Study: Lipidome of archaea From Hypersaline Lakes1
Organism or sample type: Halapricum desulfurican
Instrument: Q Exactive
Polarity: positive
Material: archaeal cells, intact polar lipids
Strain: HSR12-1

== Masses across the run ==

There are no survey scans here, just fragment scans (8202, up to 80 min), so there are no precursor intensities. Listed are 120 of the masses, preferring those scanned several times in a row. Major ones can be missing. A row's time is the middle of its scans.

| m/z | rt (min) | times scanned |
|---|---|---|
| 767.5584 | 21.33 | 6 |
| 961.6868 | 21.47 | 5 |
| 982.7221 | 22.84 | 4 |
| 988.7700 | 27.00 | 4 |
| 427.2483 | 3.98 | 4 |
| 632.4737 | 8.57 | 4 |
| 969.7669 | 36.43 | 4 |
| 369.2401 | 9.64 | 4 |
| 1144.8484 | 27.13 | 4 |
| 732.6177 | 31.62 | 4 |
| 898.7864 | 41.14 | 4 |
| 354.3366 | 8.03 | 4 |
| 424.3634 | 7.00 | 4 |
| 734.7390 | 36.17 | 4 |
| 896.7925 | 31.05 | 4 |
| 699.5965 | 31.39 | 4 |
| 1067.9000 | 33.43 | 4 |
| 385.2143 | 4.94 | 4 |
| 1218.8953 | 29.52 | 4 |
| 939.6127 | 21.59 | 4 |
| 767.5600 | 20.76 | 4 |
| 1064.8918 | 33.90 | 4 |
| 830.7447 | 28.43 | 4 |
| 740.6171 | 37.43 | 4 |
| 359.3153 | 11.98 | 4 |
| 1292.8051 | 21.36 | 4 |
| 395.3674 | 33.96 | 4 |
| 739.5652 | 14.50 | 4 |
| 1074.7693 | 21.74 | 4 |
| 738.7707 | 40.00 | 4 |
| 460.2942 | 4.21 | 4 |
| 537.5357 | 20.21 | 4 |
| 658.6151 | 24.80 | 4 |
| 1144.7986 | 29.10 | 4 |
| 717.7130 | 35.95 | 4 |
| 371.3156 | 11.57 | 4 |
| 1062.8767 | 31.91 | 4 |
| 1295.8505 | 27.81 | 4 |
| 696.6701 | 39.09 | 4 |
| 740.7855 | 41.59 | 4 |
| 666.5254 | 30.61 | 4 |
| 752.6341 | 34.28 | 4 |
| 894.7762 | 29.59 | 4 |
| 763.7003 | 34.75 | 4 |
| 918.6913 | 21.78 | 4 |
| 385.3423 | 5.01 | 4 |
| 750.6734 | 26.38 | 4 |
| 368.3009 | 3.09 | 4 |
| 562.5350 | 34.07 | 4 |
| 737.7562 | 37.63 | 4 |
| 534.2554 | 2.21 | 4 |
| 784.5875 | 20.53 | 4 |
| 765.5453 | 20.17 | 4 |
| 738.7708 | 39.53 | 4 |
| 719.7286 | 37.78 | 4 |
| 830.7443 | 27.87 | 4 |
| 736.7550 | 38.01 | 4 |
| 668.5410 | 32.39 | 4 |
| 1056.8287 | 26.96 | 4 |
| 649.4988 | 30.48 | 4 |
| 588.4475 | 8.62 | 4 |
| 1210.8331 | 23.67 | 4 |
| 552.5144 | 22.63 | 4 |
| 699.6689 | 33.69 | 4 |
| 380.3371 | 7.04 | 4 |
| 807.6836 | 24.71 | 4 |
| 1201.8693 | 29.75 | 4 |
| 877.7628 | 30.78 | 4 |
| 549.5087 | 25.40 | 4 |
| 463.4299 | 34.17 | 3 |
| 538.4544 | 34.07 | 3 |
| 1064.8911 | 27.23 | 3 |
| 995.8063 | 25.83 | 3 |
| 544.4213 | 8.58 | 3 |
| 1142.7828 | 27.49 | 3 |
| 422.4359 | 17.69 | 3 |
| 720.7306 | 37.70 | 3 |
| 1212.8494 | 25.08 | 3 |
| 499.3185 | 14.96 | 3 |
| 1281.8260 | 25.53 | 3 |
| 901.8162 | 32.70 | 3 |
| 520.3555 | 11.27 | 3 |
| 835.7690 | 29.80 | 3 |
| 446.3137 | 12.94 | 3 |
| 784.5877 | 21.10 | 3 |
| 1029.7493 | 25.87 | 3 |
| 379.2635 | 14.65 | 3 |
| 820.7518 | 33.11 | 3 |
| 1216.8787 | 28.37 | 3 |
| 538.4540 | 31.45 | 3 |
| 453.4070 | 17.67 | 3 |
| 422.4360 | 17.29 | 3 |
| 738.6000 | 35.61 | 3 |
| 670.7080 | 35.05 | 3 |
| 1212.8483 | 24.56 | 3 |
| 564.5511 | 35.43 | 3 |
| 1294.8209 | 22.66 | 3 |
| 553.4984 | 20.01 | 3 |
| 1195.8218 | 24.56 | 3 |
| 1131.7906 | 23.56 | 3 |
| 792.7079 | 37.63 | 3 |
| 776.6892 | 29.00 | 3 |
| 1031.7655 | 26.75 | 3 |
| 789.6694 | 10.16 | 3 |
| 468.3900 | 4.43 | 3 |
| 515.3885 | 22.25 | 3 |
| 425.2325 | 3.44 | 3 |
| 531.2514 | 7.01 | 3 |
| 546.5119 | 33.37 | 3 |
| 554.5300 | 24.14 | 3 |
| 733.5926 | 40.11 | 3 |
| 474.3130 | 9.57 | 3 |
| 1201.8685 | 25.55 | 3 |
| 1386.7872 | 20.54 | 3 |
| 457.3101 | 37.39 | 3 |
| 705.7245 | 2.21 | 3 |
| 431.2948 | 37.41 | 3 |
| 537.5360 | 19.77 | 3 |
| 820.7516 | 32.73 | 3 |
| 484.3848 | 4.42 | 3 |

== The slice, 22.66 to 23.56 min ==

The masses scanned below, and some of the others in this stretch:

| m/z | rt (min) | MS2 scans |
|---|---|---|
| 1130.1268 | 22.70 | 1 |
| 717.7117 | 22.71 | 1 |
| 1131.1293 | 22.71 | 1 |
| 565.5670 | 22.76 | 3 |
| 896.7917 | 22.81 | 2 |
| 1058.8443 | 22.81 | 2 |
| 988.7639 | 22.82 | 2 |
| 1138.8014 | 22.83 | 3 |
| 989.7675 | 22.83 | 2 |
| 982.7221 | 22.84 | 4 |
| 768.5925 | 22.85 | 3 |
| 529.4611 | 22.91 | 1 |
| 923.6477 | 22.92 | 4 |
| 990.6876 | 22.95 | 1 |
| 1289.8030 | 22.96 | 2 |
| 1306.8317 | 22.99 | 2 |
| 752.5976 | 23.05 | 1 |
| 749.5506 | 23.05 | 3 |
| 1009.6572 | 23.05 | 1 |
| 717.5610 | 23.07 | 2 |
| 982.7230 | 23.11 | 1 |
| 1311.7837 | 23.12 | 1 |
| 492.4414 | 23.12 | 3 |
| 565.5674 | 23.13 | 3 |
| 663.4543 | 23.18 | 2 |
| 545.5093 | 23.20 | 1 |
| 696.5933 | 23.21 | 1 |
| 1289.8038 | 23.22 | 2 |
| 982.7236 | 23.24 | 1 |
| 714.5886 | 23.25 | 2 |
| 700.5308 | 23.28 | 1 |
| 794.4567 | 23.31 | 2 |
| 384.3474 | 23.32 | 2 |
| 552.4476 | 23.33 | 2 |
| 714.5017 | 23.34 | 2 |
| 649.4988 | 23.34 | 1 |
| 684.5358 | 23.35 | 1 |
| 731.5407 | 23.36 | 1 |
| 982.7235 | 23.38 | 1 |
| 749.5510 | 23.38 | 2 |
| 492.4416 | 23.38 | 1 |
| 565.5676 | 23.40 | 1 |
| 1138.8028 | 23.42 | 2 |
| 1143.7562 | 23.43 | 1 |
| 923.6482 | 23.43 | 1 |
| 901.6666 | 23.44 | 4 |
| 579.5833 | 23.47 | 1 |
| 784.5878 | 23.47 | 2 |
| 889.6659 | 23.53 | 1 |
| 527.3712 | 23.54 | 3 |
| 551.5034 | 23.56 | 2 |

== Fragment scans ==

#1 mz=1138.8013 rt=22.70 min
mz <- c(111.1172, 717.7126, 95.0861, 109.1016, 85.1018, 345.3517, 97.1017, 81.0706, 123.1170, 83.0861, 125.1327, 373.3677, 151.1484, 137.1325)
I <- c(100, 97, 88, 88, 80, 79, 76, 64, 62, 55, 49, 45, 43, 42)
By mass alone: 151.1484 C11H19+, 125.1327 C9H17+, 123.1170 C9H15+, 111.1172 C8H15+, 109.1016 C8H13+, 97.1017 C7H13+, 95.0861 C7H11+, 85.1018 C6H13+, 83.0861 C6H11+, 81.0706 C6H9+.

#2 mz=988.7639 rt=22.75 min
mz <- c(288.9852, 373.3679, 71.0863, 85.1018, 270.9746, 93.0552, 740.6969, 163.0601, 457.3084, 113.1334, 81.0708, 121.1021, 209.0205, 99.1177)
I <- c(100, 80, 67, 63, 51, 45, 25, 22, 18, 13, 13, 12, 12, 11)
By mass alone: 121.1021 C9H13+, 113.1334 C8H17+, 99.1177 C7H15+, 93.0552 C3H9O3+, 85.1018 C6H13+, 71.0863 C5H11+.

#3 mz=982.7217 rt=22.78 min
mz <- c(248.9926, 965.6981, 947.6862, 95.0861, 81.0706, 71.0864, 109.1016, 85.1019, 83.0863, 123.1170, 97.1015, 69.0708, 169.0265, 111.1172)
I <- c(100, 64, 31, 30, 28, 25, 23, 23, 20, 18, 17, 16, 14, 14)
Precursor loses NH3 to 965.6981, H2O + NH3 to 947.6862. By mass alone: 123.1170 C9H15+, 111.1172 C8H15+, 109.1016 C8H13+, 97.1015 C7H13+, 95.0861 C7H11+, 85.1019 C6H13+, 83.0863 C6H11+, 81.0706 C6H9+.

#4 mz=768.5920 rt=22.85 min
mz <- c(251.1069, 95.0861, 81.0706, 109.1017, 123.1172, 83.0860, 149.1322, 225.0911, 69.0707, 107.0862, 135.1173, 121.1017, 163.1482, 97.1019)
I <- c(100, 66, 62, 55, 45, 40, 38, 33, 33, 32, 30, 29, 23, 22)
Likely formula C51H74O4 ([M+NH4]+, ion C51H78NO4+). Estimated probability 0.75.
Peaks: m/z 69.0707 C5H9+; m/z 81.0706 C6H9+; m/z 83.0860 C6H11+; m/z 95.0861 C7H11+; m/z 97.1019 C7H13+; m/z 107.0862 C8H11+; m/z 109.1017 C8H13+; m/z 121.1017 C9H13+; m/z 123.1172 C9H15+; m/z 135.1173 C10H15+; m/z 149.1322 C11H17+; m/z 163.1482 C12H19+; m/z 251.1069 C17H15O2+

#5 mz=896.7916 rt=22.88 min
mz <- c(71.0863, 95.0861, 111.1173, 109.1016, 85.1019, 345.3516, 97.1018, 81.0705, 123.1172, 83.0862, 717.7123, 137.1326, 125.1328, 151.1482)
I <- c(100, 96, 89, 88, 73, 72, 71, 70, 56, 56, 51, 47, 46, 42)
By mass alone: 125.1328 C9H17+, 123.1172 C9H15+, 111.1173 C8H15+, 109.1016 C8H13+, 97.1018 C7H13+, 95.0861 C7H11+, 85.1019 C6H13+, 83.0862 C6H11+, 81.0705 C6H9+, 71.0863 C5H11+.

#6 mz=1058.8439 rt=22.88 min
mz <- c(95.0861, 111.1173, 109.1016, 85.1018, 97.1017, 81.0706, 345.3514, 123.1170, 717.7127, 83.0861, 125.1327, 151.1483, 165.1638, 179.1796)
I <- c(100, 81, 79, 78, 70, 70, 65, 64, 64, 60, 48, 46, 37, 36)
By mass alone: 125.1327 C9H17+, 123.1170 C9H15+, 111.1173 C8H15+, 109.1016 C8H13+, 97.1017 C7H13+, 95.0861 C7H11+, 85.1018 C6H13+, 83.0861 C6H11+, 81.0706 C6H9+.

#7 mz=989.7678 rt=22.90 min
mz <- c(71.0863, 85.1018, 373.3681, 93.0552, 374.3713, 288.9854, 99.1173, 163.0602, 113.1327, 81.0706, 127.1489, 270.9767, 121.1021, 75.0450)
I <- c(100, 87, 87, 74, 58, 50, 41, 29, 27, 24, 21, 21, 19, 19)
By mass alone: 127.1489 C9H19+, 121.1021 C9H13+, 113.1327 C8H17+, 99.1173 C7H15+, 93.0552 C3H9O3+, 85.1018 C6H13+, 81.0706 C6H9+, 71.0863 C5H11+.

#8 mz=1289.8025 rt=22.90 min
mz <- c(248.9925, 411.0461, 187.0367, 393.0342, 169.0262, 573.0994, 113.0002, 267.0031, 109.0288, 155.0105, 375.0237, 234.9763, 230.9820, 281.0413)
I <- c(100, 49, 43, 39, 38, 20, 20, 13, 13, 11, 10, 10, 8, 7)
By mass alone: 109.0288 C6H5O2+.

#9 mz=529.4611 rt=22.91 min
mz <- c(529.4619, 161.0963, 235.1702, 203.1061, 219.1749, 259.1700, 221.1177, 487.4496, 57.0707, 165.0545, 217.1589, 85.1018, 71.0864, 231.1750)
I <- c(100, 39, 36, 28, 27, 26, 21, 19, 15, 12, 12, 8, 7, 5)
Tentative composition C35H61O3+. Estimated probability 0.61.
Peaks: m/z 57.0707 C4H9+; m/z 71.0864 C5H11+; m/z 85.1018 C6H13+; m/z 161.0963 C11H13O+; m/z 165.0545 C9H9O3+; m/z 217.1589 C15H21O+; m/z 219.1749 C15H23O+; m/z 221.1177 C13H17O3+; m/z 231.1750 C16H23O+; m/z 235.1702 C15H23O2+; m/z 259.1700 C17H23O2+; m/z 529.4619 precursor

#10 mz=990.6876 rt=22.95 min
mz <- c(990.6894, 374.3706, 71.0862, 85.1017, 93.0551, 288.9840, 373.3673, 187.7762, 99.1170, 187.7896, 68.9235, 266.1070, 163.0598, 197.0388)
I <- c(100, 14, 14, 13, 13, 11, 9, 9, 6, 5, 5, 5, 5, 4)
By mass alone: 99.1170 C7H15+, 93.0551 C3H9O3+, 85.1017 C6H13+, 71.0862 C5H11+.

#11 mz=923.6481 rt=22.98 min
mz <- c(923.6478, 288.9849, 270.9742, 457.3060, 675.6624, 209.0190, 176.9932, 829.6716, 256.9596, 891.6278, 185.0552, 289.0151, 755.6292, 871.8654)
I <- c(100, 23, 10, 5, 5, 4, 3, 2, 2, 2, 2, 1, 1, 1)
Composition C47H98NaO11P2+; not identified further.

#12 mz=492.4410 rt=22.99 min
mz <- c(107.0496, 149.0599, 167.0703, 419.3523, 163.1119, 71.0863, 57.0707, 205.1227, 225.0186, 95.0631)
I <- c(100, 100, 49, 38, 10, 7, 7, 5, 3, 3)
[M+NH4]+ of C31H54O3; a weak lead is octadecyl 3-(3-tert-butyl-4-hydroxyphenyl)propanoate, CCCCCCCCCCCCCCCCCCOC(=O)CCc1ccc(O)c(C(C)(C)C)c1 or something close to it. Estimated probability 0.52. Likely class: Fatty Acyls.
Peaks: m/z 57.0707 C4H9+; m/z 71.0863 C5H11+; m/z 107.0496 C7H7O+; m/z 149.0599 C9H9O2+; m/z 163.1119 C11H15O+; m/z 167.0703 C9H11O3+; m/z 205.1227 C13H17O2+
Chance of each structure for C31H54O3 [M+NH4]+: octadecyl 3-(3-tert-butyl-4-hydroxyphenyl)propanoate, CCCCCCCCCCCCCCCCCCOC(=O)CCc1ccc(O)c(C(C)(C)C)c1, p=0.41; tetradecyl 3-(3,5-ditert-butyl-4-hydroxyphenyl)propanoate, CCCCCCCCCCCCCCOC(=O)CCc1cc(C(C)(C)C)c(O)c(C(C)(C)C)c1, p=0.04; other, p=0.55

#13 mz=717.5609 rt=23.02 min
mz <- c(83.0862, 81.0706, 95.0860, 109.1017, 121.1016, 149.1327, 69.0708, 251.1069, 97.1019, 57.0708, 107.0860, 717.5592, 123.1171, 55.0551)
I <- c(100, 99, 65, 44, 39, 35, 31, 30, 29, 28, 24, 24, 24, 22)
Likely formula C51H72O2 ([M+H]+, ion C51H73O2+). Estimated probability 0.81. Likely class: Prenol lipids.
Peaks: m/z 55.0551 C4H7+; m/z 57.0708 C4H9+; m/z 69.0708 C5H9+; m/z 81.0706 C6H9+; m/z 83.0862 C6H11+; m/z 95.0860 C7H11+; m/z 97.1019 C7H13+; m/z 107.0860 C8H11+; m/z 109.1017 C8H13+; m/z 121.1016 C9H13+; m/z 123.1171 C9H15+; m/z 149.1327 C11H17+; m/z 251.1069 C17H15O2+; m/z 717.5592 precursor
Chance of each structure for C51H72O2 [M+H]+: MK-8, CC(C)=CCCC(C)=CCCC(C)=CCCC(C)=CCCC(C)=CCCC(C)=CCCC(C)=CCCC(C)=CCC1=C(C)C(=O)c2ccccc2C1=O, p=0.10; CCC(C)=CCCC(C)=CCCC(C)=CCCC(C)=CCCC(C)=CCCC(C)=CCCC(C)=CCCC(C)=CCC1=CC(=O)c2ccccc2C1=O, p=0.10; other, p=0.80

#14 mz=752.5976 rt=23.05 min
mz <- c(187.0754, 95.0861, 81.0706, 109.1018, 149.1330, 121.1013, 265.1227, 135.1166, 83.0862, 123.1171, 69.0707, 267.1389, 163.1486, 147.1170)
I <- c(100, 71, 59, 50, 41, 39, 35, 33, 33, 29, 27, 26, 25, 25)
Likely formula C51H74O3 ([M+NH4]+, ion C51H78NO3+). Estimated probability 0.77.
Peaks: m/z 69.0707 C5H9+; m/z 81.0706 C6H9+; m/z 83.0862 C6H11+; m/z 95.0861 C7H11+; m/z 109.1018 C8H13+; m/z 121.1013 C9H13+; m/z 123.1171 C9H15+; m/z 135.1166 C10H15+; m/z 147.1170 C11H15+; m/z 149.1330 C11H17+; m/z 163.1486 C12H19+; m/z 187.0754 C12H11O2+; m/z 265.1227 C18H17O2+; m/z 267.1389 C18H19O2+

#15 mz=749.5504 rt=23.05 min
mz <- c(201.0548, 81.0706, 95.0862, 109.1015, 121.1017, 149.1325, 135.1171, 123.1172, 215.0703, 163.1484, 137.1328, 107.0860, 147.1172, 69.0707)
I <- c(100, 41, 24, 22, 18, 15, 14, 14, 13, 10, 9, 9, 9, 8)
Ranked ion formulas (unconfirmed): C43H77N2O6S+ 0.11. By mass alone: 163.1484 C12H19+, 147.1172 C11H15+, 137.1328 C10H17+, 135.1171 C10H15+, 123.1172 C9H15+, 121.1017 C9H13+, 109.1015 C8H13+, 107.0860 C8H11+, 95.0862 C7H11+, 81.0706 C6H9+, 69.0707 C5H9+.

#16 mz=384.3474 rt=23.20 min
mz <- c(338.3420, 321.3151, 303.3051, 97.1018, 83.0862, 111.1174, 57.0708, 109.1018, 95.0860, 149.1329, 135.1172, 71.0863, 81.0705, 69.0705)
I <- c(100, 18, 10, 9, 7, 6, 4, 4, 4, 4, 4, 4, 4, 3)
Composition C23H46NO3+; not identified further.

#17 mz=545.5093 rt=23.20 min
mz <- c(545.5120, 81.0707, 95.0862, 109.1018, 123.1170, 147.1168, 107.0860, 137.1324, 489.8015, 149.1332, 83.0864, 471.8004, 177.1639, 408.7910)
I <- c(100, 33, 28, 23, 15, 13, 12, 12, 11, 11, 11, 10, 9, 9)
Tentative composition C40H65+. Estimated probability 0.74.
Peaks: m/z 81.0707 C6H9+; m/z 83.0864 C6H11+; m/z 95.0862 C7H11+; m/z 107.0860 C8H11+; m/z 109.1018 C8H13+; m/z 123.1170 C9H15+; m/z 137.1324 C10H17+; m/z 147.1168 C11H15+; m/z 149.1332 C11H17+; m/z 177.1639 C13H21+; m/z 545.5120 precursor

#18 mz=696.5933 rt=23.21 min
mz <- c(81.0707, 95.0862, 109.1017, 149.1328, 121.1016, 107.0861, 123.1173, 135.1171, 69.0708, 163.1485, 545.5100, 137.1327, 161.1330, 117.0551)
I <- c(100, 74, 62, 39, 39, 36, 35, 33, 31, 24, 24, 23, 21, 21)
Ranked ion formulas (unconfirmed): C45H78NO4+ 0.84. If right, neutral C45H74O4, [M+NH4]+. If C45H78NO4+: assigned ions: 545.5100 C40H65+, 163.1485 C12H19+, 161.1330 C12H17+, 149.1328 C11H17+, 137.1327 C10H17+, 135.1171 C10H15+, 123.1173 C9H15+, 121.1016 C9H13+, 117.0551 C5H9O3+, 109.1017 C8H13+, 107.0861 C8H11+, 95.0862 C7H11+, 81.0707 C6H9+, 69.0708 C5H9+.

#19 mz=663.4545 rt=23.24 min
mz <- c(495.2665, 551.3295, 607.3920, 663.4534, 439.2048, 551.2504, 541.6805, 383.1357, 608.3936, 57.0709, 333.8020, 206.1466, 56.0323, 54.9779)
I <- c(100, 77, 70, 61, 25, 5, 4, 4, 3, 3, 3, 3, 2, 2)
Level 2: Tris(2,4-di-tert-butylphenyl)phosphate | C42H63O4P | [M+H]+ | CC(C)(C)c1ccc(OP(=O)(Oc2ccc(C(C)(C)C)cc2C(C)(C)C)Oc2ccc(C(C)(C)C)cc2C(C)(C)C)c(C(C)(C)C)c1. (Organic acids and derivatives > Organic phosphoric acids and derivatives).
Peaks: m/z 439.2048 C26H32O4P+; m/z 551.3295 C34H48O4P+; m/z 663.4534 precursor

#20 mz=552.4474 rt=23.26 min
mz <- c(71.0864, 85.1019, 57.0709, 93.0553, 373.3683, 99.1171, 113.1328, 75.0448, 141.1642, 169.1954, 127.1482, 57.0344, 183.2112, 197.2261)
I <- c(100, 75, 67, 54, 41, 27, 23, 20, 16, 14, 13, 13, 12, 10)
[M+NH4]+ of MGMG O-20:0, C29H58O8. Estimated probability 0.90.
Peaks: m/z 57.0344 C3H5O+; m/z 57.0709 C4H9+; m/z 71.0864 C5H11+; m/z 75.0448 C3H7O2+; m/z 85.1019 C6H13+; m/z 93.0553 C3H9O3+; m/z 99.1171 C7H15+; m/z 113.1328 C8H17+; m/z 127.1482 C9H19+; m/z 141.1642 C10H21+; m/z 169.1954 C12H25+; m/z 183.2112 C13H27+; m/z 373.3683 C23H49O3+

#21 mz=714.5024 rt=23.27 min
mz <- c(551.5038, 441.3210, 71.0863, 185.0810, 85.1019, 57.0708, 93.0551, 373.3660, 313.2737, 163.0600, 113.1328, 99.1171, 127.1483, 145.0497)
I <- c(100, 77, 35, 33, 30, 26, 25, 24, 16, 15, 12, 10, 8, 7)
By mass alone: 127.1483 C9H19+, 113.1328 C8H17+, 99.1171 C7H15+, 93.0551 C3H9O3+, 85.1019 C6H13+, 71.0863 C5H11+.

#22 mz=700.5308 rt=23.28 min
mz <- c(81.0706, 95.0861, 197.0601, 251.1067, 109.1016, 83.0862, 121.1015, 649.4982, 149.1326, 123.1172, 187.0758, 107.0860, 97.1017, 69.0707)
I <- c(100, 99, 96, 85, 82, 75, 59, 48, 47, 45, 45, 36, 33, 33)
By mass alone: 123.1172 C9H15+, 121.1015 C9H13+, 109.1016 C8H13+, 107.0860 C8H11+, 97.1017 C7H13+, 95.0861 C7H11+, 83.0862 C6H11+, 81.0706 C6H9+.

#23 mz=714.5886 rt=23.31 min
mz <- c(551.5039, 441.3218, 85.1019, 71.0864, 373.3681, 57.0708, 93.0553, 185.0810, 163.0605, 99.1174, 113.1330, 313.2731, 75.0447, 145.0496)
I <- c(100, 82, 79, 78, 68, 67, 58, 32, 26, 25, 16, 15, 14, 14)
Composition C41H80NO8+; not identified further. Estimated probability 0.97. Likely class: Glycerolipids.
Peaks: m/z 57.0708 C4H9+; m/z 71.0864 C5H11+; m/z 75.0447 C3H7O2+; m/z 85.1019 C6H13+; m/z 93.0553 C3H9O3+; m/z 99.1174 C7H15+; m/z 113.1330 C8H17+; m/z 145.0496 C6H9O4+; m/z 163.0605 C6H11O5+; m/z 185.0810 C9H13O4+

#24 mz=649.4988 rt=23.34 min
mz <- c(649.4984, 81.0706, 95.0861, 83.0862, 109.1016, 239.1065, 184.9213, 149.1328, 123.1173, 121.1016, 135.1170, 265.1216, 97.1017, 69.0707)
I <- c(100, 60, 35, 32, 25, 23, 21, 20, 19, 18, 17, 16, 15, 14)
[M+H]+ of C46H64O2; a weak lead is menaquinone-7, CC(C)=CCCC(C)=CCCC(C)=CCCC(C)=CCCC(C)=CCCC(C)=CCCC(C)=CCC1=C(C)C(=O)c2ccccc2C1=O or something close to it. Estimated probability 0.51. Likely class: Prenol lipids.
Peaks: m/z 69.0707 C5H9+; m/z 81.0706 C6H9+; m/z 83.0862 C6H11+; m/z 95.0861 C7H11+; m/z 97.1017 C7H13+; m/z 109.1016 C8H13+; m/z 121.1016 C9H13+; m/z 123.1173 C9H15+; m/z 135.1170 C10H15+; m/z 149.1328 C11H17+; m/z 649.4984 precursor
Chance of each structure for C46H64O2 [M+H]+: menaquinone-7, CC(C)=CCCC(C)=CCCC(C)=CCCC(C)=CCCC(C)=CCCC(C)=CCCC(C)=CCC1=C(C)C(=O)c2ccccc2C1=O, p=0.21; CC=C(CCC=C(C)CCC=C(C)CCC=C(C)CCC=C(C)CCC=C(C)CCC=C(C)C)CC1=C(C)C(=O)c2ccccc2C1=O, p=0.05; CC(C)=CCCC(C)=CCCC(C)=CCCC(C)=CC(CC=C(C)CCC=C(C)CCC=C(C)C)C1=C(C)C(=O)c2ccccc2C1=O, p=0.05; other, p=0.69

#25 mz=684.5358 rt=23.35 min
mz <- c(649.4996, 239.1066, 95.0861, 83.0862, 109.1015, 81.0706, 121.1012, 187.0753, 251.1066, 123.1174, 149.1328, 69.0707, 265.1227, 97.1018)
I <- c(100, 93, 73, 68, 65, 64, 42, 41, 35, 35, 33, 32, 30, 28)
Likely formula C46H66O3 ([M+NH4]+, ion C46H70NO3+). Estimated probability 0.94. Likely class: Prenol lipids.
Peaks: m/z 69.0707 C5H9+; m/z 81.0706 C6H9+; m/z 83.0862 C6H11+; m/z 95.0861 C7H11+; m/z 97.1018 C7H13+; m/z 109.1015 C8H13+; m/z 121.1012 C9H13+; m/z 123.1174 C9H15+; m/z 149.1328 C11H17+; m/z 187.0753 C12H11O2+; m/z 265.1227 C18H17O2+; m/z 649.4996 C46H65O2+ (H2O + NH3 lost)

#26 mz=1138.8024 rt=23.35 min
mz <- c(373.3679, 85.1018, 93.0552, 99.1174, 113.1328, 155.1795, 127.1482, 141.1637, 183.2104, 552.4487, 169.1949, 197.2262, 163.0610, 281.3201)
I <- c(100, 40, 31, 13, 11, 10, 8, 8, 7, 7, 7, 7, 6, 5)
By mass alone: 163.0610 C6H11O5+, 113.1328 C8H17+, 99.1174 C7H15+, 93.0552 C3H9O3+, 85.1018 C6H13+.

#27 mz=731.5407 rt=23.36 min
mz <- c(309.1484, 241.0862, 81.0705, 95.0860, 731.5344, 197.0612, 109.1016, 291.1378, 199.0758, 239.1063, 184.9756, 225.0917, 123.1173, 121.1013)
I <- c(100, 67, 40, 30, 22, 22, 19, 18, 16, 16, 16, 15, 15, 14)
By mass alone: 123.1173 C9H15+, 121.1013 C9H13+, 109.1016 C8H13+, 95.0860 C7H11+, 81.0705 C6H9+.

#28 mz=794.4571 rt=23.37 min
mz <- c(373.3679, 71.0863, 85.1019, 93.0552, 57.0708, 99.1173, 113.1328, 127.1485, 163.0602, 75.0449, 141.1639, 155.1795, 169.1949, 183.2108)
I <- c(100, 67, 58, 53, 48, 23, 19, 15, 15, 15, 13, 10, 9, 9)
By mass alone: 127.1485 C9H19+, 113.1328 C8H17+, 99.1173 C7H15+, 93.0552 C3H9O3+, 85.1019 C6H13+, 75.0449 C3H7O2+, 71.0863 C5H11+.

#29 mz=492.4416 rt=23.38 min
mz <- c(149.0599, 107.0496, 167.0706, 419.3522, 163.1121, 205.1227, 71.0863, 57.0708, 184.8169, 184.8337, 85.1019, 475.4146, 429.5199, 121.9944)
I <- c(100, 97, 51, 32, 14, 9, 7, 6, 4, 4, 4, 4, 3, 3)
[M+NH4]+ of C31H54O3; a weak lead is octadecyl 3-(3-tert-butyl-4-hydroxyphenyl)propanoate, CCCCCCCCCCCCCCCCCCOC(=O)CCc1ccc(O)c(C(C)(C)C)c1 or something close to it. Estimated probability 0.52. Likely class: Fatty Acyls.
Peaks: m/z 57.0708 C4H9+; m/z 71.0863 C5H11+; m/z 107.0496 C7H7O+; m/z 149.0599 C9H9O2+; m/z 163.1121 C11H15O+; m/z 167.0706 C9H11O3+; m/z 205.1227 C13H17O2+
Chance of each structure for C31H54O3 [M+NH4]+: octadecyl 3-(3-tert-butyl-4-hydroxyphenyl)propanoate, CCCCCCCCCCCCCCCCCCOC(=O)CCc1ccc(O)c(C(C)(C)C)c1, p=0.41; tetradecyl 3-(3,5-ditert-butyl-4-hydroxyphenyl)propanoate, CCCCCCCCCCCCCCOC(=O)CCc1cc(C(C)(C)C)c(O)c(C(C)(C)C)c1, p=0.04; other, p=0.55

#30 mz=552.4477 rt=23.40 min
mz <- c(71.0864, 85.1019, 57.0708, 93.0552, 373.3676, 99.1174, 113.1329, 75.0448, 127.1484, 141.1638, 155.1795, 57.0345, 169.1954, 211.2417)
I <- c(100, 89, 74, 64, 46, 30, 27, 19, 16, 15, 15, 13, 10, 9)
[M+NH4]+ of MGMG O-20:0, C29H58O8. Estimated probability 0.90.
Peaks: m/z 57.0345 C3H5O+; m/z 57.0708 C4H9+; m/z 71.0864 C5H11+; m/z 75.0448 C3H7O2+; m/z 85.1019 C6H13+; m/z 93.0552 C3H9O3+; m/z 99.1174 C7H15+; m/z 113.1329 C8H17+; m/z 127.1484 C9H19+; m/z 141.1638 C10H21+; m/z 155.1795 C11H23+; m/z 169.1954 C12H25+

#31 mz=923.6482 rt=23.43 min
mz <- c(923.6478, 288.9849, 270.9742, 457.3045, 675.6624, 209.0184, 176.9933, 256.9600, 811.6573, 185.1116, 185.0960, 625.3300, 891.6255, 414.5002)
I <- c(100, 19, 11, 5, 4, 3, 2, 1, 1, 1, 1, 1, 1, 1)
Composition C47H98NaO11P2+; not identified further.

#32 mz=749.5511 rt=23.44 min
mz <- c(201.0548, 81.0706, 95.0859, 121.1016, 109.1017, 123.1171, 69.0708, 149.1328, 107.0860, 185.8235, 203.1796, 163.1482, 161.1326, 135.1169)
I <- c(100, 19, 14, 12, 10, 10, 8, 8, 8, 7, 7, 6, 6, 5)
Tentative composition C51H73O4+. This ion alone may not settle the call. Estimated probability 0.64.
Peaks: m/z 69.0708 C5H9+; m/z 81.0706 C6H9+; m/z 95.0859 C7H11+; m/z 107.0860 C8H11+; m/z 109.1017 C8H13+; m/z 121.1016 C9H13+; m/z 123.1171 C9H15+; m/z 135.1169 C10H15+; m/z 149.1328 C11H17+; m/z 161.1326 C12H17+; m/z 163.1482 C12H19+; m/z 201.0548 C12H9O3+; m/z 203.1796 C15H23+

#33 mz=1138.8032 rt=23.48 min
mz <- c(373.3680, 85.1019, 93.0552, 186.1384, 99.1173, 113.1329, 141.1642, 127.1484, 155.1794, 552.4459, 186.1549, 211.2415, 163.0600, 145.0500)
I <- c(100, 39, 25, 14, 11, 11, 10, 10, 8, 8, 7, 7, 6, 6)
By mass alone: 145.0500 C6H9O4+, 141.1642 C10H21+, 127.1484 C9H19+, 113.1329 C8H17+, 99.1173 C7H15+, 93.0552 C3H9O3+, 85.1019 C6H13+.

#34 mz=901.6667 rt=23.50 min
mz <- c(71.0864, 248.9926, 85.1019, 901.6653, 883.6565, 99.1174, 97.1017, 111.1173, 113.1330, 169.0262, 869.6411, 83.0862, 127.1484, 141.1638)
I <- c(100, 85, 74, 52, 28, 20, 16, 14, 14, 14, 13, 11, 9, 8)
[M+H]+ of C47H98O11P2; a weak lead is PGP-Me, COP(=O)(O)OCC(O)COP(=O)(O)OCC(COCCC(C)CCCC(C)CCCC(C)CCCC(C)C)OCCC(C)CCCC(C)CCCC(C)CCCC(C)C or something close to it. Estimated probability 0.54.
Peaks: m/z 71.0864 C5H11+; m/z 83.0862 C6H11+; m/z 85.1019 C6H13+; m/z 97.1017 C7H13+; m/z 99.1174 C7H15+; m/z 111.1173 C8H15+; m/z 113.1330 C8H17+; m/z 127.1484 C9H19+; m/z 141.1638 C10H21+; m/z 169.0262 C4H10O5P+; m/z 248.9926 C4H11O8P2+; m/z 869.6411 C46H95O10P2+ (CH4O lost); m/z 901.6653 precursor

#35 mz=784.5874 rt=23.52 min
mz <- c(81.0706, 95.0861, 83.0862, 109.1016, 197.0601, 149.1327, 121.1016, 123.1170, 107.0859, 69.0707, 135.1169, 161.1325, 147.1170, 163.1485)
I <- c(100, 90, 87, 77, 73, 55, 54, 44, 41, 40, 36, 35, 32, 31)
Tentative composition C51H78NO5+. Estimated probability 0.58.
Peaks: m/z 69.0707 C5H9+; m/z 81.0706 C6H9+; m/z 83.0862 C6H11+; m/z 95.0861 C7H11+; m/z 107.0859 C8H11+; m/z 109.1016 C8H13+; m/z 121.1016 C9H13+; m/z 123.1170 C9H15+; m/z 135.1169 C10H15+; m/z 147.1170 C11H15+; m/z 149.1327 C11H17+; m/z 161.1325 C12H17+; m/z 163.1485 C12H19+; m/z 197.0601 C13H9O2+

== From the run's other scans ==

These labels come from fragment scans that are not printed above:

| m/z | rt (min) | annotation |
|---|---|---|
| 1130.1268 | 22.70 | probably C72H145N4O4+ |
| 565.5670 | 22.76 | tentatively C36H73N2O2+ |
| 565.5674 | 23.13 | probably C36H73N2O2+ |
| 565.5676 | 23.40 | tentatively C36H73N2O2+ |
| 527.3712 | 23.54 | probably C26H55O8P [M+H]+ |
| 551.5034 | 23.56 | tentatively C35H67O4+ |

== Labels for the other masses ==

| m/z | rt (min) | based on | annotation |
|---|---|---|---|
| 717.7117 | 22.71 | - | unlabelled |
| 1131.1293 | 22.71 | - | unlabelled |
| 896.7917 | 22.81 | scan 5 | unlabelled |
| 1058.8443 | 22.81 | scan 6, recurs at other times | unlabelled (perhaps background, or a peak's tail) |
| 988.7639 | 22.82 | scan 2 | unlabelled |
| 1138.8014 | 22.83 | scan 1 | unlabelled |
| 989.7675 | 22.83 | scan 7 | unlabelled |
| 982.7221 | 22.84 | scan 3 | unlabelled |
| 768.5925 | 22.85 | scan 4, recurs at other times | probably C51H74O4 [M+NH4]+ (perhaps background, or a peak's tail) |
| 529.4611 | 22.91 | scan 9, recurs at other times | tentatively C35H61O3+ (perhaps background, or a peak's tail) |
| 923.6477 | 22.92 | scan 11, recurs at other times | probably C47H98NaO11P2+ (perhaps background, or a peak's tail) |
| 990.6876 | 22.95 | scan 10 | unlabelled |
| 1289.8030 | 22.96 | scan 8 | unlabelled |
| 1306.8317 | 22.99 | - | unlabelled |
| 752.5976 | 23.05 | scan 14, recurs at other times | probably C51H74O3 [M+NH4]+ (perhaps background, or a peak's tail) |
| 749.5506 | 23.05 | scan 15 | unlabelled |
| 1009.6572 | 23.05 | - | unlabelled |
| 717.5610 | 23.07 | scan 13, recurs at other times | probably C51H72O2 [M+H]+ (perhaps background, or a peak's tail) |
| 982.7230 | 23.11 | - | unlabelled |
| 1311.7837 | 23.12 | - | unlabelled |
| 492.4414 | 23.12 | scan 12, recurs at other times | tentatively octadecyl 3-(3-tert-butyl-4-hydroxyphenyl)propanoate or an isomer, C31H54O3 [M+NH4]+, usually a lab contaminant (perhaps background, or a peak's tail) |
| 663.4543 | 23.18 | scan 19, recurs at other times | putatively Tris(2,4-di-tert-butylphenyl)phosphate, C42H63O4P [M+H]+, usually a lab contaminant (perhaps background, or a peak's tail) |
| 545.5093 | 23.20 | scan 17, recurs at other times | tentatively C40H65+ (perhaps background, or a peak's tail) |
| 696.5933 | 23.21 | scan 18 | unlabelled |
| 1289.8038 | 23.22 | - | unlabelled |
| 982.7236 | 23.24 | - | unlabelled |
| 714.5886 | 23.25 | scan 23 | C41H80NO8+ |
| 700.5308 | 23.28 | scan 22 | unlabelled |
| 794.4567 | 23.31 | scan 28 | unlabelled |
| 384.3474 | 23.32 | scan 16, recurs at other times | probably C23H46NO3+ (perhaps background, or a peak's tail) |
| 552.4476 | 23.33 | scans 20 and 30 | MGMG O-20:0, C29H58O8 [M+NH4]+ |
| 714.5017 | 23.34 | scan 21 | unlabelled |
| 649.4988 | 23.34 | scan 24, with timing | tentatively menaquinone-7 or an isomer, C46H64O2 [M+H]+, though it may just be [M+H-H2O]+ of the molecule that gives 684.5358 (C46H66O3) |
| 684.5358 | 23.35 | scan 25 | probably C46H66O3 [M+NH4]+ |
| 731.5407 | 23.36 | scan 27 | unlabelled |
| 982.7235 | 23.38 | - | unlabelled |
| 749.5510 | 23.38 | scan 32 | tentatively C51H73O4+ |
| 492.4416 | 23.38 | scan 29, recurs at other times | tentatively octadecyl 3-(3-tert-butyl-4-hydroxyphenyl)propanoate or an isomer, C31H54O3 [M+NH4]+, usually a lab contaminant (perhaps background, or a peak's tail) |
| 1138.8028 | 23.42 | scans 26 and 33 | unlabelled |
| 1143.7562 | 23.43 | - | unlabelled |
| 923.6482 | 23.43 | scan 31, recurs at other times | probably C47H98NaO11P2+ (perhaps background, or a peak's tail) |
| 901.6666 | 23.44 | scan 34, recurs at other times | tentatively PGP-Me or an isomer, C47H98O11P2 [M+H]+ (perhaps background, or a peak's tail) |
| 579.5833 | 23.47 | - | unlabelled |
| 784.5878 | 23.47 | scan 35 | tentatively C51H78NO5+ |
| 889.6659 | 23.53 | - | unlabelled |